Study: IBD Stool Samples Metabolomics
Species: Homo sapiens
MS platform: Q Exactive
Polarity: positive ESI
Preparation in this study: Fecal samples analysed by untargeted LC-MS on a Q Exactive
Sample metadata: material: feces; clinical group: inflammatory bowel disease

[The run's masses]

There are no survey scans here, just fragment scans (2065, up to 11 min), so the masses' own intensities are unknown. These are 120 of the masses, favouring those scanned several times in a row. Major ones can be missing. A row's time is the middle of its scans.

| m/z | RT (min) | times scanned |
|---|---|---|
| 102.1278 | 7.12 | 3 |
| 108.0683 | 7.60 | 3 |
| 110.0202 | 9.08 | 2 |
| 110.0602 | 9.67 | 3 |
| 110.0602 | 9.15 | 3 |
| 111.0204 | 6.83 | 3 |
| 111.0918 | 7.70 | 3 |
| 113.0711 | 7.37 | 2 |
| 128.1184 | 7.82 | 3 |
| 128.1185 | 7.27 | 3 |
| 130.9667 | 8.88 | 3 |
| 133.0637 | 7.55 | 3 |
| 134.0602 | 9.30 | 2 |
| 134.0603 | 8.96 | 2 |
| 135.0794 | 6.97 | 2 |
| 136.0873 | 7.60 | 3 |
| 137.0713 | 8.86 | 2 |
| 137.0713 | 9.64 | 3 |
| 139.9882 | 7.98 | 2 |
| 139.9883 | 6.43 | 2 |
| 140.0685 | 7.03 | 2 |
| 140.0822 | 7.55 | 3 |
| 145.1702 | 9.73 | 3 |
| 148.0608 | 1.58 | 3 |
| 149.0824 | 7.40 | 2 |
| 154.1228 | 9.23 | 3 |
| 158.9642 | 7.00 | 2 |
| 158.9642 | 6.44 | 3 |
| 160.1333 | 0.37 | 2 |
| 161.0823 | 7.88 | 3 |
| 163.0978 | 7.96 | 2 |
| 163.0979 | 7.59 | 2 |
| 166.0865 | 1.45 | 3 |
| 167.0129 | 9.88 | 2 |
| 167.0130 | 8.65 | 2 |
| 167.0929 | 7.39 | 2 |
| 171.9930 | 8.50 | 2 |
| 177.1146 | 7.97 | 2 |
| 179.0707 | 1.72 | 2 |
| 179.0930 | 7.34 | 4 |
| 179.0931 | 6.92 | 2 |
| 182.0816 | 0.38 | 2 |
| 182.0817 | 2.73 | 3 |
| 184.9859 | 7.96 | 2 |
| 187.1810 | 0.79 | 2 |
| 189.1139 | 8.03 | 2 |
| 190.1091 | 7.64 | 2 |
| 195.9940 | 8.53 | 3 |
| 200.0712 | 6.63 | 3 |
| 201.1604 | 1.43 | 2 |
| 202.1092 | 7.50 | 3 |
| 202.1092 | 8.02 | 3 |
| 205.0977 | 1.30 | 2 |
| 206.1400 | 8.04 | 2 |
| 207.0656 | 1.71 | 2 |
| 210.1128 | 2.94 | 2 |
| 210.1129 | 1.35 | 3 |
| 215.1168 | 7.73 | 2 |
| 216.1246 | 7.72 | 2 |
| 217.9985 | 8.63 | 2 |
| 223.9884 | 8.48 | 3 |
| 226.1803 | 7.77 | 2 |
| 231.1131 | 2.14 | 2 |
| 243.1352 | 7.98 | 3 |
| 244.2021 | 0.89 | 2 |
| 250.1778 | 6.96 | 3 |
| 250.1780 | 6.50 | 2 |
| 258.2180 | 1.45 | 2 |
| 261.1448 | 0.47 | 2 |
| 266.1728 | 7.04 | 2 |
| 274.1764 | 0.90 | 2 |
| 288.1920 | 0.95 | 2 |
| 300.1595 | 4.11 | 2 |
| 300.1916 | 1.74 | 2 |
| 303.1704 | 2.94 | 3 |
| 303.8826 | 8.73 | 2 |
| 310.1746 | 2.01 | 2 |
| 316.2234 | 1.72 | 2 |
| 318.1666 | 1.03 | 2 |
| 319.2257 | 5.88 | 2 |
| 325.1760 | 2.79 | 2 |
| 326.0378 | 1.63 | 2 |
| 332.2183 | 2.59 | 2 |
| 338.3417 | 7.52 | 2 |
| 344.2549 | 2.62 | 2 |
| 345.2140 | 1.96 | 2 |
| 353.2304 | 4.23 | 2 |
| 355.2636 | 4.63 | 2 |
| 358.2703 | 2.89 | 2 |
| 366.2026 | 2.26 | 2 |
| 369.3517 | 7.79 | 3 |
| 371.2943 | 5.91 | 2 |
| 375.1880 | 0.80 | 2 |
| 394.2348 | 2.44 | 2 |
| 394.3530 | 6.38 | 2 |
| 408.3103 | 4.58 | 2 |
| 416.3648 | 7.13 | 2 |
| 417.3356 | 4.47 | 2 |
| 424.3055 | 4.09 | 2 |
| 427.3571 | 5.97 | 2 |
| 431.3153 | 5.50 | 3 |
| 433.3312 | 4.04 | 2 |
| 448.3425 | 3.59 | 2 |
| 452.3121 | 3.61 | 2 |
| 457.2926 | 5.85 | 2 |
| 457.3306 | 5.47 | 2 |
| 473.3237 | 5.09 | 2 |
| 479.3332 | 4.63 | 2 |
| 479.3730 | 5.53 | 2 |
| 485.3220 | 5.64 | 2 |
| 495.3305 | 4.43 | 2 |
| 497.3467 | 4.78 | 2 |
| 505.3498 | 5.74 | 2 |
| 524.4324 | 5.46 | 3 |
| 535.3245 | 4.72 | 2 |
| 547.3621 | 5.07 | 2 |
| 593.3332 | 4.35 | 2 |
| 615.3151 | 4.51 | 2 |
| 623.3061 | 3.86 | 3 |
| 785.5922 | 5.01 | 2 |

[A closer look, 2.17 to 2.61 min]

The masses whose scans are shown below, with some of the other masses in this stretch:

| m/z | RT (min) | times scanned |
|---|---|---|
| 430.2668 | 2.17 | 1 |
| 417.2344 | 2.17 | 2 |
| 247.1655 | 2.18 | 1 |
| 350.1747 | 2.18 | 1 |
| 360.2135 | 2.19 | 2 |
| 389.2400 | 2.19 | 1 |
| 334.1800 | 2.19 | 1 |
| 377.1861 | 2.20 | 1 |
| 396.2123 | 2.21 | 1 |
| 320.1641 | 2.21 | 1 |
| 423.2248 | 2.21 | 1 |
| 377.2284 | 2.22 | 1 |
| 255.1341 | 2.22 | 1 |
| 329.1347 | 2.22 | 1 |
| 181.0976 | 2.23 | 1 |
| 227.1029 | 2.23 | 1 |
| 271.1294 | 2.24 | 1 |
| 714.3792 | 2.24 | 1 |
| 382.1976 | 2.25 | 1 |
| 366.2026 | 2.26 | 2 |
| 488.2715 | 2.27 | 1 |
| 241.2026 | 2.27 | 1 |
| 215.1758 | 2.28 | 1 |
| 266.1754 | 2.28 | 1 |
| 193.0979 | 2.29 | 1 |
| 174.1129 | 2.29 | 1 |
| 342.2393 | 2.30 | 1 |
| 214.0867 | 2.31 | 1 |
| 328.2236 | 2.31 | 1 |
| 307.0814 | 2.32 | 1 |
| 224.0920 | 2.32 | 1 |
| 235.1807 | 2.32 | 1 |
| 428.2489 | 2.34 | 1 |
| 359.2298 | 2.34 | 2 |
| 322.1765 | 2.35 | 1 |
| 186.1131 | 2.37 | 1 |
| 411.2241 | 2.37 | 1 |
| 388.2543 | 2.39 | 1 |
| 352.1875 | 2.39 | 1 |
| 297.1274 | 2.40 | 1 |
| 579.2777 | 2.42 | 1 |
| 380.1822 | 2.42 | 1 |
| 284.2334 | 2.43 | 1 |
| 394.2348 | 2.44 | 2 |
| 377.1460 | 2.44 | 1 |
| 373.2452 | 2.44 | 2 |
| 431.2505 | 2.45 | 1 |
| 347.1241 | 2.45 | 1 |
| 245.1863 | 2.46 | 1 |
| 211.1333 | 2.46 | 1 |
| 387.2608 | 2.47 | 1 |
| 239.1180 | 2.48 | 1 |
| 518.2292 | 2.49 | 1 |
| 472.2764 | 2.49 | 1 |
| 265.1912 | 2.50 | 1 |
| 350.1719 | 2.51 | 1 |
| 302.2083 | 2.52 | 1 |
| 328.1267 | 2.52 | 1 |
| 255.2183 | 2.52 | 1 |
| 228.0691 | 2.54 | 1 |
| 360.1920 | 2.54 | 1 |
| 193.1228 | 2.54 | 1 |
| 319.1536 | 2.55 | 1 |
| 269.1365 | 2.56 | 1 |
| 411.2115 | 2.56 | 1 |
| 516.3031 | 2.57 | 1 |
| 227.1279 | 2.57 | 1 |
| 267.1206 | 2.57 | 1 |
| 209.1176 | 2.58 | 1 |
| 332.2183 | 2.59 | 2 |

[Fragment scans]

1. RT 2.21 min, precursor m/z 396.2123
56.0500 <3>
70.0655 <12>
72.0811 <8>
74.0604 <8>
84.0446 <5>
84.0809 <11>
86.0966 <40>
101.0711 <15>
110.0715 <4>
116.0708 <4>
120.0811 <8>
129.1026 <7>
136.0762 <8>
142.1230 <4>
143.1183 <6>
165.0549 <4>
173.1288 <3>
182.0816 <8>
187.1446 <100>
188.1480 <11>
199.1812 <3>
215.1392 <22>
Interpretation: C19H30N3O6+; most likely C19H29N3O6 as [M+H]+. No structure assigned. Confidence 1.00. Likely class: Polypeptides.
Peaks:
  70.0655 C4H8N+
  72.0811 C4H10N+
  74.0604 C3H8NO+
  84.0446 C4H6NO+
  84.0809 C5H10N+
  86.0966 C5H12N+
  101.0711 C4H9N2O+
  116.0708 C5H10NO2+
  120.0811 C8H10N+
  129.1026 C6H13N2O+
  136.0762 C8H10NO+
  142.1230 C8H16NO+
  143.1183 C7H15N2O+
  182.0816 C9H12NO3+
  187.1446 C9H19N2O2+
  215.1392 C10H19N2O3+
Chance of each structure for C19H29N3O6 [M+H]+:
  Thr-Leu-Tyr, CC(C)CC(NC(=O)C(N)C(C)O)C(=O)NC(Cc1ccc(O)cc1)C(=O)O: 0.27
  Thr-Ile-Tyr, CCC(C)C(NC(=O)C(N)C(C)O)C(=O)NC(Cc1ccc(O)cc1)C(=O)O: 0.11
  something else: 0.62

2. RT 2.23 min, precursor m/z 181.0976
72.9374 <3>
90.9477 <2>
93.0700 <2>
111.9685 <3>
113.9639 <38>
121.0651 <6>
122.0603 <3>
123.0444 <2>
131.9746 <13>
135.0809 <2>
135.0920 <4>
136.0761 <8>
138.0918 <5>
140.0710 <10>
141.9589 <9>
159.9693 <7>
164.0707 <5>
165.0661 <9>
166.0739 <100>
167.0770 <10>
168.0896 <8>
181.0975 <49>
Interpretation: Tentative composition C9H13N2O2+. Possibly formed in the source. Confidence 0.90.
Peaks:
  121.0651 C8H9O+
  136.0761 C8H10NO+
  138.0918 C8H12NO+
  140.0710 C7H10NO2+
  164.0707 C9H10NO2+
  165.0661 C8H9N2O2+
  166.0739 C8H10N2O2+•
  181.0975 C9H13N2O2+ precursor

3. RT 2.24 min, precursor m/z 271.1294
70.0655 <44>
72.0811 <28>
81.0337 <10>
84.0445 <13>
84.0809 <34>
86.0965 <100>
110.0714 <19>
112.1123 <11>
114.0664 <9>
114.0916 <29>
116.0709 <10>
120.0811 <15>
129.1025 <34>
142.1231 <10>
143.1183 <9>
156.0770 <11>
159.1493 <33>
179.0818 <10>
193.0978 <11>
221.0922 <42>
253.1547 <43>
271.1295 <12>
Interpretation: Tentative composition C12H19N2O5+. Confidence 0.55.
Peaks:
  70.0655 C4H8N+
  72.0811 C4H10N+
  81.0337 C5H5O+
  84.0445 C4H6NO+
  84.0809 C5H10N+
  86.0965 C5H12N+
  112.1123 C7H14N+
  114.0916 C6H12NO+
  116.0709 C5H10NO2+
  120.0811 C8H10N+
  129.1025 C6H13N2O+
  142.1231 C8H16NO+
  143.1183 C7H15N2O+
  179.0818 C9H11N2O2+
  193.0978 C10H13N2O2+
  221.0922 C11H13N2O3+
  271.1295 C12H19N2O5+ precursor

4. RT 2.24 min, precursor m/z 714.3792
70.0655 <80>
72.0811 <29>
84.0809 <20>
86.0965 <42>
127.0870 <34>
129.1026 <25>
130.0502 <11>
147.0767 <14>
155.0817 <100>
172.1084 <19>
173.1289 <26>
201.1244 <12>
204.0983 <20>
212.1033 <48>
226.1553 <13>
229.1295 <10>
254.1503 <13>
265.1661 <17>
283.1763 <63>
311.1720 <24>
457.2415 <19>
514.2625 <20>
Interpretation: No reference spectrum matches. No formula scored well. Low-mass fragments fit 173.1289 C8H17N2O2+, 172.1084 C7H14N3O2+, 155.0817 C7H11N2O2+, 147.0767 C5H11N2O3+, 130.0502 C5H8NO3+, 129.1026 C6H13N2O+, 127.0870 C6H11N2O+, 86.0965 C5H12N+, 84.0809 C5H10N+, 72.0811 C4H10N+, 70.0655 C4H8N+.

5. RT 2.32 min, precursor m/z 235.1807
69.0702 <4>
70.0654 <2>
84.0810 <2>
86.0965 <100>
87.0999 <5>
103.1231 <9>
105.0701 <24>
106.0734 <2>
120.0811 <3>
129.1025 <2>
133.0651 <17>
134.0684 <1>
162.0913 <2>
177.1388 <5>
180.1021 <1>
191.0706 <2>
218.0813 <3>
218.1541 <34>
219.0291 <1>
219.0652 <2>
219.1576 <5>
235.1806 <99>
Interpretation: C14H23N2O+; most likely C14H22N2O as [M+H]+. No structure assigned. Confidence 0.96.
Peaks:
  69.0702 C5H9+
  86.0965 C5H12N+
  103.1231 C5H15N2+
  105.0701 C8H9+
  133.0651 C9H9O+
  177.1388 C11H17N2+
  218.1541 C14H20NO+
  235.1806 C14H23N2O+ precursor
Chance of each structure for C14H22N2O [M+H]+:
  N-(5-aminopentyl)-3-phenylpropanamide, NCCCCCNC(=O)CCc1ccccc1 (in silico): 0.13
  N-(5-aminopentyl)-2-(4-methylphenyl)acetamide, Cc1ccc(CC(=O)NCCCCCN)cc1: 0.04
  something else: 0.83

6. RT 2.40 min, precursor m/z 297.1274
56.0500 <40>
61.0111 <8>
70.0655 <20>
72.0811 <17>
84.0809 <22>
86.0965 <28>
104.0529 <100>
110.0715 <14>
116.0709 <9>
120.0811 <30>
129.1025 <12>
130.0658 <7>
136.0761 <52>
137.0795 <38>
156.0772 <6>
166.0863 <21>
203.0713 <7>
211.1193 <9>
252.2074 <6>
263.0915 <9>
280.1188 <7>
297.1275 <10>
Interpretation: [M+H]+ of C14H20N2O3S; probably H-Met-Phe-OH, CSCCC(N)C(=O)NC(Cc1ccccc1)C(=O)O or a near isomer. Confidence 0.73. Likely class: Carboxylic acids and derivatives.
Peaks:
  56.0500 C3H6N+
  61.0111 C2H5S+
  70.0655 C4H8N+
  72.0811 C4H10N+
  84.0809 C5H10N+
  86.0965 C5H12N+
  104.0529 C4H10NS+
  116.0709 C5H10NO2+
  120.0811 C8H10N+
  129.1025 C6H13N2O+
  130.0658 C9H8N+
  136.0761 C8H10NO+
  166.0863 C9H12NO2+
  203.0713 C12H11O3+
  297.1275 C14H21N2O3S+ precursor

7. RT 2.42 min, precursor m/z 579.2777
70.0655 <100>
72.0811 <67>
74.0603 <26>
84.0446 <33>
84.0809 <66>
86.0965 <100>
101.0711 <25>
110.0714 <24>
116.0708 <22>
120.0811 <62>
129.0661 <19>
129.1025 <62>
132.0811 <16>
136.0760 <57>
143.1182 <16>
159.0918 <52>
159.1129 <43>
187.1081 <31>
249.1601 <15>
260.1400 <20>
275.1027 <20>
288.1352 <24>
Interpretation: Tentative composition C26H39N6O9+. This ion alone may not settle the call. Confidence 0.71.
Peaks:
  70.0655 C4H8N+
  72.0811 C4H10N+
  74.0603 C3H8NO+
  84.0446 C4H6NO+
  84.0809 C5H10N+
  86.0965 C5H12N+
  101.0711 C4H9N2O+
  110.0714 C5H8N3+
  116.0708 C5H10NO2+
  120.0811 C8H10N+
  129.0661 C5H9N2O2+
  129.1025 C6H13N2O+
  132.0811 C9H10N+
  136.0760 C8H10NO+
  143.1182 C7H15N2O+
  159.0918 C10H11N2+
  159.1129 C7H15N2O2+
  187.1081 C8H15N2O3+
  249.1601 C14H21N2O2+
  260.1400 C14H18N3O2+
  275.1027 C14H15N2O4+
  288.1352 C15H18N3O3+

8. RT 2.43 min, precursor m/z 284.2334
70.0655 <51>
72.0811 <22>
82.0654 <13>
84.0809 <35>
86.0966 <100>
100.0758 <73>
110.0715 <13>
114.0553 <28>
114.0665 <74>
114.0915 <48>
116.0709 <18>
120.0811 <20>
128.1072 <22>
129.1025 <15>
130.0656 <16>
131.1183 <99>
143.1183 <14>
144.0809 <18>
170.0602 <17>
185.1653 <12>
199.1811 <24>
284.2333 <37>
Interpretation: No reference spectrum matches. Tentative formulas, best first: C15H30N3O2+, score 0.61. The first would be C15H29N3O2 as [M+H]+. Under C15H30N3O2+: peaks explained: 199.1811 C11H23N2O+, 185.1653 C10H21N2O+, 144.0809 C10H10N+, 143.1183 C7H15N2O+, 131.1183 C6H15N2O+, 130.0656 C9H8N+, 129.1025 C6H13N2O+, 128.1072 C7H14NO+, 120.0811 C8H10N+, 114.0915 C6H12NO+, 114.0665 C4H8N3O+, 114.0553 C5H8NO2+, 110.0715 C5H8N3+, 100.0758 C5H10NO+, 86.0966 C5H12N+, 84.0809 C5H10N+, 82.0654 C5H8N+, 72.0811 C4H10N+, 70.0655 C4H8N+.

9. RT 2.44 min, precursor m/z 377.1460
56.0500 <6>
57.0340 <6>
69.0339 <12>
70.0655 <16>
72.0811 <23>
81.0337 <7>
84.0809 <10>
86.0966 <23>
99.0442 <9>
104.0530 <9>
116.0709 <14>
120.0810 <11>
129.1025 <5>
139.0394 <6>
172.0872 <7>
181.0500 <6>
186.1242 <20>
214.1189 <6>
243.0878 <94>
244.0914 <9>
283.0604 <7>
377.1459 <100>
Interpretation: Likely Riboflavin, Cc1cc2nc3c(=O)[nH]c(=O)nc-3n(CC(O)C(O)C(O)CO)c2cc1C (C17H20N4O6, [M+H]+). Confidence 0.84. Likely class: Pteridines and derivatives.
Peaks:
  56.0500 C3H6N+
  57.0340 C3H5O+
  69.0339 C4H5O+
  70.0655 C4H8N+
  72.0811 C4H10N+
  81.0337 C5H5O+
  84.0809 C5H10N+
  86.0966 C5H12N+
  99.0442 C5H7O2+
  116.0709 C5H10NO2+
  120.0810 C8H10N+
  129.1025 C6H13N2O+
  139.0394 C7H7O3+
  172.0872 C10H10N3+
  181.0500 C9H9O4+
  186.1242 C8H16N3O2+
  214.1189 C9H16N3O3+
  243.0878 C12H11N4O2+ (*n1c2nc(=O)[nH]c(=O)c-2nc2cc(C)c(C)cc21)
  377.1459 C17H21N4O6+ precursor
Chance of each structure for C17H20N4O6 [M+H]+:
  Riboflavin, Cc1cc2nc3c(=O)[nH]c(=O)nc-3n(CC(O)C(O)C(O)CO)c2cc1C: 0.84
  something else: 0.16

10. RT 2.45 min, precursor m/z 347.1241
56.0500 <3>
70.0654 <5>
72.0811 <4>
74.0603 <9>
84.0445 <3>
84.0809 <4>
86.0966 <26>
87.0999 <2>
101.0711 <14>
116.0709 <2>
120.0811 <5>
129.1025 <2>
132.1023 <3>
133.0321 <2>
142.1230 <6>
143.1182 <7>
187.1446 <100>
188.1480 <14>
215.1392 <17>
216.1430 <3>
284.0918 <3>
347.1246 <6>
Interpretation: Tentative composition C17H19N2O6+. A better scan would help confirm this.

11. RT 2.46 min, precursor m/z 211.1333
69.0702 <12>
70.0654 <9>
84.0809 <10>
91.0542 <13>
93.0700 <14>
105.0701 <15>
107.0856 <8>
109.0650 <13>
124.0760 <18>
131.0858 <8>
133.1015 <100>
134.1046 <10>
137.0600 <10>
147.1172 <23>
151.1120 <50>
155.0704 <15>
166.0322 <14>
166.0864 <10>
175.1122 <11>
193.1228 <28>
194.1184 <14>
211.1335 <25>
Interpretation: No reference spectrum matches. No formula scored well. Precursor loses H2O to 193.1228, C4H8 to 155.0704, C2H4O2 to 151.1120, CH2O2 + H2O to 147.1172. Low-mass fragments fit 155.0704 C8H11O3+, 151.1120 C10H15O+, 147.1172 C11H15+, 137.0600 C8H9O2+, 133.1015 C10H13+, 109.0650 C7H9O+, 107.0856 C8H11+, 105.0701 C8H9+, 93.0700 C7H9+, 91.0542 C7H7+, 69.0702 C5H9+.

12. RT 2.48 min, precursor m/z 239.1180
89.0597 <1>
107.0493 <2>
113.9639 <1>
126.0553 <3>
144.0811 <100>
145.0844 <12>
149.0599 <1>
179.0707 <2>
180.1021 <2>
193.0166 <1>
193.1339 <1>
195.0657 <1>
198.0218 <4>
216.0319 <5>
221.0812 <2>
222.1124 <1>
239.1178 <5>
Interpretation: C15H15N2O+; most likely C15H14N2O as [M+H]+. No structure assigned. A better scan would help confirm this. Confidence 0.73.
Peaks:
  144.0811 C10H10N+
  239.1178 C15H15N2O+ precursor

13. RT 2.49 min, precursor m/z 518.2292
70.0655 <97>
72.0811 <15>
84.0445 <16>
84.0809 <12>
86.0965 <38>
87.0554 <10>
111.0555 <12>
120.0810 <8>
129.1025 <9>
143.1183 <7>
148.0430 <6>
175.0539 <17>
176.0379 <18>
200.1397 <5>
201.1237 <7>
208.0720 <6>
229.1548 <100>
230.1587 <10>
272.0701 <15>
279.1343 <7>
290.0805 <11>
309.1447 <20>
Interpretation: C21H36N5O8S+; most likely C21H35N5O8S as [M+H]+. No structure assigned. Confidence 0.73.
Peaks:
  70.0655 C4H8N+
  72.0811 C4H10N+
  84.0445 C4H6NO+
  84.0809 C5H10N+
  86.0965 C5H12N+
  87.0554 C3H7N2O+
  111.0555 C5H7N2O+
  120.0810 C8H10N+
  129.1025 C6H13N2O+
  143.1183 C7H15N2O+
  148.0430 C5H10NO2S+
  176.0379 C6H10NO3S+
  200.1397 C9H18N3O2+
  201.1237 C9H17N2O3+
  208.0720 C9H10N3O3+
  229.1548 C11H21N2O3+
  272.0701 C10H14N3O4S+
  279.1343 C14H19N2O4+
  290.0805 C10H16N3O5S+
  309.1447 C15H21N2O5+

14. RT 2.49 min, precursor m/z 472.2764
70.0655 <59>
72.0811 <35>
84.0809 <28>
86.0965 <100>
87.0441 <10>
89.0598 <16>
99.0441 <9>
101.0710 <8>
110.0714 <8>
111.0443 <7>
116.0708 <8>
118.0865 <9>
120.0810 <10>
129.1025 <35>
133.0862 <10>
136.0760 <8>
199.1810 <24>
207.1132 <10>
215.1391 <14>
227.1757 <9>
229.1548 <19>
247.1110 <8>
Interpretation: C21H38N5O7+; most likely C21H37N5O7 as [M+H]+. No structure assigned. A better scan would help confirm this. Confidence 0.87.
Peaks:
  70.0655 C4H8N+
  72.0811 C4H10N+
  84.0809 C5H10N+
  86.0965 C5H12N+
  87.0441 C4H7O2+
  89.0598 C4H9O2+
  99.0441 C5H7O2+
  101.0710 C4H9N2O+
  110.0714 C5H8N3+
  111.0443 C6H7O2+
  116.0708 C5H10NO2+
  118.0865 C5H12NO2+
  120.0810 C8H10N+
  129.1025 C6H13N2O+
  133.0862 C6H13O3+
  136.0760 C8H10NO+
  199.1810 C11H23N2O+
  207.1132 C11H15N2O2+
  215.1391 C10H19N2O3+
  227.1757 C12H23N2O2+
  229.1548 C11H21N2O3+

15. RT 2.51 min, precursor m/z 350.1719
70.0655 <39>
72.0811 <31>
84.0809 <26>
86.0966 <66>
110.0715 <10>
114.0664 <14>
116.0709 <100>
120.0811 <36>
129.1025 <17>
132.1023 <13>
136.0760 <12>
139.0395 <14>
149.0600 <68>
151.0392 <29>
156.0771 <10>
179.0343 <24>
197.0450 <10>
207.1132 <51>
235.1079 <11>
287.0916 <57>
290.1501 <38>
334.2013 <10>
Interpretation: Tentative composition C17H24N3O5+. Confidence 0.58.
Peaks:
  70.0655 C4H8N+
  72.0811 C4H10N+
  84.0809 C5H10N+
  86.0966 C5H12N+
  110.0715 C5H8N3+
  114.0664 C4H8N3O+
  116.0709 C5H10NO2+
  120.0811 C8H10N+
  129.1025 C6H13N2O+
  132.1023 C6H14NO2+
  136.0760 C8H10NO+
  139.0395 C7H7O3+
  149.0600 C9H9O2+
  151.0392 C8H7O3+
  156.0771 C6H10N3O2+
  179.0343 C9H7O4+
  197.0450 C9H9O5+
  207.1132 C11H15N2O2+
  235.1079 C12H15N2O3+
  290.1501 C15H20N3O3+
Chance of each structure for C17H23N3O5 [M+H]+:
  Ser-Phe-Pro, NC(CO)C(=O)NC(Cc1ccccc1)C(=O)N1CCCC1C(=O)O: 0.32
  Ala-Tyr-Pro, CC(N)C(=O)NC(Cc1ccc(O)cc1)C(=O)N1CCCC1C(=O)O: 0.05
  Tyr-Ala-Pro, CC(NC(=O)C(N)Cc1ccc(O)cc1)C(=O)N1CCCC1C(=O)O: 0.05
  something else: 0.58

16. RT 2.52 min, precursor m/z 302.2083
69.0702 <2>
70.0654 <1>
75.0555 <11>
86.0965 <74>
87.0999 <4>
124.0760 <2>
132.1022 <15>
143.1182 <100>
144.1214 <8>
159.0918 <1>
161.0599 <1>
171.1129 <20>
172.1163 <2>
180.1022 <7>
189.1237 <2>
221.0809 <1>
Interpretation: C14H28N3O4+; most likely C14H27N3O4 as [M+H]+. No structure assigned. Confidence 0.99.
Peaks:
  75.0555 C2H7N2O+
  86.0965 C5H12N+
  132.1022 C6H14NO2+
  143.1182 C7H15N2O+
  171.1129 C8H15N2O2+
Chance of each structure for C14H27N3O4 [M+H]+:
  Gly-Ile-Ile, CCC(C)C(NC(=O)C(NC(=O)CN)C(C)CC)C(=O)O: 0.17
  Gly-Leu-Ile, CCC(C)C(NC(=O)C(CC(C)C)NC(=O)CN)C(=O)O: 0.05
  Gly-Ile-Leu, CCC(C)C(NC(=O)CN)C(=O)NC(CC(C)C)C(=O)O: 0.04
  something else: 0.74

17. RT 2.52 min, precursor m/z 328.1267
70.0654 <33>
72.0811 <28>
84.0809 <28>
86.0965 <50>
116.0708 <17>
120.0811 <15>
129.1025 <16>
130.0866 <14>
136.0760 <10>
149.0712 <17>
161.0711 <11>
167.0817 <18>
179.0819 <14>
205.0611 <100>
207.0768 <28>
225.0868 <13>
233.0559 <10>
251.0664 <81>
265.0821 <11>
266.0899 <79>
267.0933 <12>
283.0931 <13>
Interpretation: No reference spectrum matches. No formula scored well. Low-mass fragments fit 167.0817 C8H11N2O2+, 136.0760 C8H10NO+, 130.0866 C6H12NO2+, 129.1025 C6H13N2O+, 120.0811 C8H10N+, 116.0708 C5H10NO2+, 86.0965 C5H12N+, 84.0809 C5H10N+, 72.0811 C4H10N+, 70.0654 C4H8N+.

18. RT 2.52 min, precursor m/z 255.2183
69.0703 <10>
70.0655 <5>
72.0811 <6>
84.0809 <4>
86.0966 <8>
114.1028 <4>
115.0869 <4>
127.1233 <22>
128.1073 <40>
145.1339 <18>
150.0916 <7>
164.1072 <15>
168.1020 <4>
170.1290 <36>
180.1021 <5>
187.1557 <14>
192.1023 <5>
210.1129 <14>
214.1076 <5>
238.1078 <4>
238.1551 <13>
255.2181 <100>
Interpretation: C13H27N4O+; most likely C13H26N4O as [M+H]+. No structure assigned. Confidence 0.78.
Peaks:
  69.0703 C5H9+
  70.0655 C4H8N+
  72.0811 C4H10N+
  84.0809 C5H10N+
  86.0966 C5H12N+
  114.1028 C5H12N3+
  115.0869 C5H11N2O+
  127.1233 C7H15N2+
  128.1073 C7H14NO+
  145.1339 C7H17N2O+
  170.1290 C8H16N3O+
  187.1557 C8H19N4O+
  255.2181 C13H27N4O+ precursor

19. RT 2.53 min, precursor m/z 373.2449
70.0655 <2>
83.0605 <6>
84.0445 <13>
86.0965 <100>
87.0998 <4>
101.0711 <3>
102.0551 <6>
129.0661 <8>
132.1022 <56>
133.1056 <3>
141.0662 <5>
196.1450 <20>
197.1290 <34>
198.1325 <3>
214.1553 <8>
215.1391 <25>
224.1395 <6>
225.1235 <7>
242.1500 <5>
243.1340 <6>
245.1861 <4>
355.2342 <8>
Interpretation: Tentatively Gln-Leu-Ile, CCC(C)C(NC(=O)C(CC(C)C)NC(=O)C(N)CCC(N)=O)C(=O)O or a related isomer (C17H32N4O5, [M+H]+). Confidence 0.51. Likely class: Carboxylic acids and derivatives.
Peaks:
  83.0605 C4H7N2+
  84.0445 C4H6NO+
  86.0965 C5H12N+
  102.0551 C4H8NO2+
  129.0661 C5H9N2O2+
  132.1022 C6H14NO2+
  141.0662 C6H9N2O2+
  196.1450 C10H18N3O+
  197.1290 C10H17N2O2+
  214.1553 C10H20N3O2+
  215.1391 C10H19N2O3+
  224.1395 C11H18N3O2+
  225.1235 C11H17N2O3+
  242.1500 C11H20N3O3+
  243.1340 C11H19N2O4+
  245.1861 C12H25N2O3+
  355.2342 C17H31N4O4+

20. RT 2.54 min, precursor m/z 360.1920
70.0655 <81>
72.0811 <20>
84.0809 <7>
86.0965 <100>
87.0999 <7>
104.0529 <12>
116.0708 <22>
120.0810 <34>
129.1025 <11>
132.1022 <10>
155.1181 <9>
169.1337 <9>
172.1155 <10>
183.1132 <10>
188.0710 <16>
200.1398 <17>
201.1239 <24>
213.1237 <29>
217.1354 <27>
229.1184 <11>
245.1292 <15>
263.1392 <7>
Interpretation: [M+H]+ of C19H25N3O4; probably Phe-Pro-Pro, NC(Cc1ccccc1)C(=O)N1CCCC1C(=O)N1CCCC1C(=O)O or a near isomer. Confidence 0.73. Likely class: Polypeptides.
Peaks:
  70.0655 C4H8N+
  72.0811 C4H10N+
  84.0809 C5H10N+
  86.0965 C5H12N+
  116.0708 C5H10NO2+
  120.0810 C8H10N+
  129.1025 C6H13N2O+
  132.1022 C6H14NO2+
  155.1181 C8H15N2O+
  169.1337 C9H17N2O+
  183.1132 C9H15N2O2+
  188.0710 C11H10NO2+
  200.1398 C9H18N3O2+
  201.1239 C9H17N2O3+
  213.1237 C10H17N2O3+
  229.1184 C10H17N2O4+
  245.1292 C14H17N2O2+
  263.1392 C14H19N2O3+

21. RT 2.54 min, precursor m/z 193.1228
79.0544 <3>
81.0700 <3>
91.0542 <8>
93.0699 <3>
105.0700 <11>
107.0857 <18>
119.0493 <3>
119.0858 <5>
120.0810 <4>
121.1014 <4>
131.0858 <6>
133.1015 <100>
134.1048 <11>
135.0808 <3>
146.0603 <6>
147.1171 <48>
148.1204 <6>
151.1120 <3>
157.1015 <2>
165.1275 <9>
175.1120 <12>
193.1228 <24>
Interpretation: Likely Jasmonic acid, CCC=CCC1C(=O)CCC1CC(=O)O (C12H18O3, [M+H-H2O]+). Confidence 0.75.
Peaks:
  91.0542 C7H7+
  105.0700 C8H9+
  107.0857 C8H11+
  119.0858 C9H11+
  121.1014 C9H13+
  131.0858 C10H11+
  133.1015 C10H13+
  147.1171 C11H15+
  165.1275 C11H17O+
  175.1120 C12H15O+
  193.1228 C12H17O2+ precursor
Chance of each structure for C12H18O3 [M+H-H2O]+:
  Jasmonic acid, CCC=CCC1C(=O)CCC1CC(=O)O: 0.75
  something else: 0.25

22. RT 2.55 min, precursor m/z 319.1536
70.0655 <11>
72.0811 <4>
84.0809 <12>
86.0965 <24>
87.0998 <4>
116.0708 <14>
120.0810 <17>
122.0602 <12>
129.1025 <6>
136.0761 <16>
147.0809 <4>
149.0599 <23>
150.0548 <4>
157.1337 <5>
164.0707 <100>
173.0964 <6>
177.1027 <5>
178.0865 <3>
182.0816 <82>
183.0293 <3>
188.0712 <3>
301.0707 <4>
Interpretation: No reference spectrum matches. No formula scored well. Low-mass fragments fit 136.0761 C8H10NO+, 129.1025 C6H13N2O+, 122.0602 C7H8NO+, 120.0810 C8H10N+, 116.0708 C5H10NO2+, 86.0965 C5H12N+, 84.0809 C5H10N+, 70.0655 C4H8N+.

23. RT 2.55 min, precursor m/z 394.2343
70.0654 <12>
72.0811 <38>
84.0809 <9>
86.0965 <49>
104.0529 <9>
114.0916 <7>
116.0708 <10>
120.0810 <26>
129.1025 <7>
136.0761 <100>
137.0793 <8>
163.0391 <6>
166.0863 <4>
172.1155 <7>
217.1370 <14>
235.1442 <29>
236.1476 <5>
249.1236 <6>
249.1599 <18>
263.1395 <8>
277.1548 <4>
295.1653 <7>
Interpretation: C20H32N3O5+; most likely C20H31N3O5 as [M+H]+. No structure assigned. Confidence 0.98.
Peaks:
  70.0654 C4H8N+
  72.0811 C4H10N+
  84.0809 C5H10N+
  86.0965 C5H12N+
  114.0916 C6H12NO+
  116.0708 C5H10NO2+
  120.0810 C8H10N+
  129.1025 C6H13N2O+
  136.0761 C8H10NO+
  163.0391 C9H7O3+
  166.0863 C9H12NO2+
  235.1442 C13H19N2O2+
  249.1236 C13H17N2O3+
  249.1599 C14H21N2O2+
  263.1395 C14H19N2O3+
  277.1548 C15H21N2O3+
  295.1653 C15H23N2O4+
Chance of each structure for C20H31N3O5 [M+H]+:
  Tyr-Val-Leu, CC(C)CC(NC(=O)C(NC(=O)C(N)Cc1ccc(O)cc1)C(C)C)C(=O)O: 0.07
  Val-Tyr-Ile, CCC(C)C(NC(=O)C(Cc1ccc(O)cc1)NC(=O)C(N)C(C)C)C(=O)O: 0.03
  something else: 0.90

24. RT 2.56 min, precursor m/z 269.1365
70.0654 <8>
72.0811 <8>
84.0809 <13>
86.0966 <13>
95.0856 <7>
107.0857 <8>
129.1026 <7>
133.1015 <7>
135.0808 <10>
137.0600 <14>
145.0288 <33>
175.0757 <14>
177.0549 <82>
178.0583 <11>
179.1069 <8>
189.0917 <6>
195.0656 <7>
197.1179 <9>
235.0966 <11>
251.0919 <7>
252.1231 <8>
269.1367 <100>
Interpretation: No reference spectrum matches. No formula scored well. Low-mass fragments fit 133.1015 C10H13+, 129.1026 C6H13N2O+, 107.0857 C8H11+, 95.0856 C7H11+, 86.0966 C5H12N+, 84.0809 C5H10N+, 72.0811 C4H10N+, 70.0654 C4H8N+.

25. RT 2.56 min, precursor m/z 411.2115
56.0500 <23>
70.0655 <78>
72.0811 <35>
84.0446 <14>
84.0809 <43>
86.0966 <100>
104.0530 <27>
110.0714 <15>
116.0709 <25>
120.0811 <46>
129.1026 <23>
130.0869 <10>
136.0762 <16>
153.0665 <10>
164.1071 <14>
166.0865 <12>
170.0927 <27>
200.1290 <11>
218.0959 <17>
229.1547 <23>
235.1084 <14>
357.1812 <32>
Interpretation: C20H31N2O7+; most likely C20H30N2O7 as [M+H]+. No structure assigned. Confidence 0.73.
Peaks:
  56.0500 C3H6N+
  70.0655 C4H8N+
  72.0811 C4H10N+
  84.0446 C4H6NO+
  84.0809 C5H10N+
  86.0966 C5H12N+
  116.0709 C5H10NO2+
  120.0811 C8H10N+
  129.1026 C6H13N2O+
  130.0869 C6H12NO2+
  136.0762 C8H10NO+
  153.0665 C7H9N2O2+
  164.1071 C10H14NO+
  166.0865 C9H12NO2+
  200.1290 C10H18NO3+
  218.0959 C16H12N+
  229.1547 C11H21N2O3+
  235.1084 C12H15N2O3+
  357.1812 C20H25N2O4+

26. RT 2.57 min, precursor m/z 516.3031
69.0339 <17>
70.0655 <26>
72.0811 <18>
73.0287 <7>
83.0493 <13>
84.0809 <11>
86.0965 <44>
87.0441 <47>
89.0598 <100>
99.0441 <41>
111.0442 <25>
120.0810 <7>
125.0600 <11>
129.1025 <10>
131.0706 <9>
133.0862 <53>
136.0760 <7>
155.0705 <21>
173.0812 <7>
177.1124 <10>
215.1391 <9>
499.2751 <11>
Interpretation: Tentative composition C22H46NO12+. Confidence 0.69.
Peaks:
  69.0339 C4H5O+
  73.0287 C3H5O2+
  83.0493 C5H7O+
  87.0441 C4H7O2+
  89.0598 C4H9O2+
  99.0441 C5H7O2+
  111.0442 C6H7O2+
  125.0600 C7H9O2+
  131.0706 C6H11O3+
  133.0862 C6H13O3+
  155.0705 C8H11O3+
  173.0812 C8H13O4+
  177.1124 C8H17O4+
  499.2751 C22H43O12+

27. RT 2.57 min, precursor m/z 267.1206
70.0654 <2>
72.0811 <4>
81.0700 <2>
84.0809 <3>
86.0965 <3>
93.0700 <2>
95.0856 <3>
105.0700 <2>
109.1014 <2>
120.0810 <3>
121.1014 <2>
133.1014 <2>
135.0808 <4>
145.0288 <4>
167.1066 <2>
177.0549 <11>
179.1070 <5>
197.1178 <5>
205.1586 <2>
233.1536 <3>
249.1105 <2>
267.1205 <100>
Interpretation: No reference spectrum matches. No formula scored well. Precursor loses H2O to 249.1105. Low-mass fragments fit 121.1014 C9H13+, 120.0810 C8H10N+, 109.1014 C8H13+, 105.0700 C8H9+, 95.0856 C7H11+, 93.0700 C7H9+, 86.0965 C5H12N+, 84.0809 C5H10N+, 81.0700 C6H9+, 72.0811 C4H10N+, 70.0654 C4H8N+.

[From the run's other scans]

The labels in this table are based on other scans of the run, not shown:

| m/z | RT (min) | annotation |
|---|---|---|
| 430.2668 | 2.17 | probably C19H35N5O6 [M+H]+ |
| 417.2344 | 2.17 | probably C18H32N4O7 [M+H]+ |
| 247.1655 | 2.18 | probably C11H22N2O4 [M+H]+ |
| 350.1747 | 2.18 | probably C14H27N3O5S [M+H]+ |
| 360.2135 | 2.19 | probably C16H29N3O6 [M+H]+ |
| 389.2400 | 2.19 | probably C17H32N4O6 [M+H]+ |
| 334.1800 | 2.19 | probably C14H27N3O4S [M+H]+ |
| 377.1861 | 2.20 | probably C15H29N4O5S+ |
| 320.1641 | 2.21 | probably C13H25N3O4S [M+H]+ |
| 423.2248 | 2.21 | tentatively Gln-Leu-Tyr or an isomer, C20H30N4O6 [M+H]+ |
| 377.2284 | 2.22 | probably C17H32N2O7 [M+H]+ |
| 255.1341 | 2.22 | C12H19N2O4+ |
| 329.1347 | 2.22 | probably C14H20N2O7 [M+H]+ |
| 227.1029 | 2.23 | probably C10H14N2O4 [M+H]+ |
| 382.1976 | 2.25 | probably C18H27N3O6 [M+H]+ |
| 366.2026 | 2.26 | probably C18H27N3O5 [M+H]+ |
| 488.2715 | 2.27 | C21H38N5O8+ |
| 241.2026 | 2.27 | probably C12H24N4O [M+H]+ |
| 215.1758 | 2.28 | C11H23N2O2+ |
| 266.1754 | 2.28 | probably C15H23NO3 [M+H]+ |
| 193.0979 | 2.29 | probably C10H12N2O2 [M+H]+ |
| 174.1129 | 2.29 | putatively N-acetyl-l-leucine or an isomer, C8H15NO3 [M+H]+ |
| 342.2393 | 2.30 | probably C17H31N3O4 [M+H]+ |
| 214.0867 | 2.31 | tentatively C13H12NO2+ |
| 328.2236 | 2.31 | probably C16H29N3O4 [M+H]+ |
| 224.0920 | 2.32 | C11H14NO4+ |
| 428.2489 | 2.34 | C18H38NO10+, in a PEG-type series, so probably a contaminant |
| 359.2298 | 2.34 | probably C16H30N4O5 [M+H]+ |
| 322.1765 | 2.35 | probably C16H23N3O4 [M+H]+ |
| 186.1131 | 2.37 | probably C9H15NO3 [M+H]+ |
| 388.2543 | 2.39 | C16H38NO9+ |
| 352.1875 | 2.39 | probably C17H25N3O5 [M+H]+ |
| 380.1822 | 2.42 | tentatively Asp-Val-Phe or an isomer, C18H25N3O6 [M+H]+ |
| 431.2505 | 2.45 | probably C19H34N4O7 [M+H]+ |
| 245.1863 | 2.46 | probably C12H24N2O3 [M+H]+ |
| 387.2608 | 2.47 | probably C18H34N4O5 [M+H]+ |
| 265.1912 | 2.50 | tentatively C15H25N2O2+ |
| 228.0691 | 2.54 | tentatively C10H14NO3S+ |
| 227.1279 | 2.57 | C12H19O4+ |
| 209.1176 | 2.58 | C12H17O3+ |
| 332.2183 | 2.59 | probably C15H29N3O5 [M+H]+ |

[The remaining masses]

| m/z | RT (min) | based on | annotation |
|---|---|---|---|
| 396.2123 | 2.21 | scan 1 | probably C19H29N3O6 [M+H]+ |
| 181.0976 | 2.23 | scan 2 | tentatively C9H13N2O2+ |
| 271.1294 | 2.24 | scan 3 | tentatively C12H19N2O5+ |
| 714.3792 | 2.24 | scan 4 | no label |
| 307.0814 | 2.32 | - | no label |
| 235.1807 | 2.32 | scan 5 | probably C14H22N2O [M+H]+ |
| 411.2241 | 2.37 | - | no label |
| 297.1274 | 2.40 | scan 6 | likely H-Met-Phe-OH or an isomer, C14H20N2O3S [M+H]+ |
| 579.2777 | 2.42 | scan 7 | tentatively C26H39N6O9+ |
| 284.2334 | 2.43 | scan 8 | no label |
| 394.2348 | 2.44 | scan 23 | probably C20H31N3O5 [M+H]+ |
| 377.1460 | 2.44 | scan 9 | likely Riboflavin, C17H20N4O6 [M+H]+ |
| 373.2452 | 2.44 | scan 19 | tentatively Gln-Leu-Ile or an isomer, C17H32N4O5 [M+H]+ |
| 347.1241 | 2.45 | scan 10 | tentatively C17H19N2O6+ |
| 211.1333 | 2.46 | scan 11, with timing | probably [M+H]+ of the molecule that gives 193.1228 (likely Jasmonic acid) |
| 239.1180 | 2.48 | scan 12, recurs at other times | probably C15H14N2O [M+H]+ (perhaps background, or a peak's tail) |
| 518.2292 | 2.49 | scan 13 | probably C21H35N5O8S [M+H]+ |
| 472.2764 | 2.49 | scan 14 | probably C21H37N5O7 [M+H]+ |
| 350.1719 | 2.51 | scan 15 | tentatively C17H24N3O5+ |
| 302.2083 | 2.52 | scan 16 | probably C14H27N3O4 [M+H]+ |
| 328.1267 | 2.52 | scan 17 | no label |
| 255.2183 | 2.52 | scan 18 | probably C13H26N4O [M+H]+ |
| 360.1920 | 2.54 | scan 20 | likely Phe-Pro-Pro or an isomer, C19H25N3O4 [M+H]+ |
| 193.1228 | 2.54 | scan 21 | likely Jasmonic acid, C12H18O3 [M+H-H2O]+ |
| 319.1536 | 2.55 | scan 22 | no label |
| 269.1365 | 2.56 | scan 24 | no label |
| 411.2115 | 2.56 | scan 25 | probably C20H30N2O7 [M+H]+ |
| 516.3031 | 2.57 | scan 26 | tentatively C22H46NO12+, in a PEG-type series, so probably a contaminant |
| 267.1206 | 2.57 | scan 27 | no label |

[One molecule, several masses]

- At 2.54 min, 2 masses probably come from one molecule, likely Jasmonic acid (C12H18O3): 193.1228 [M+H-H2O]+ and 211.1333 [M+H]+.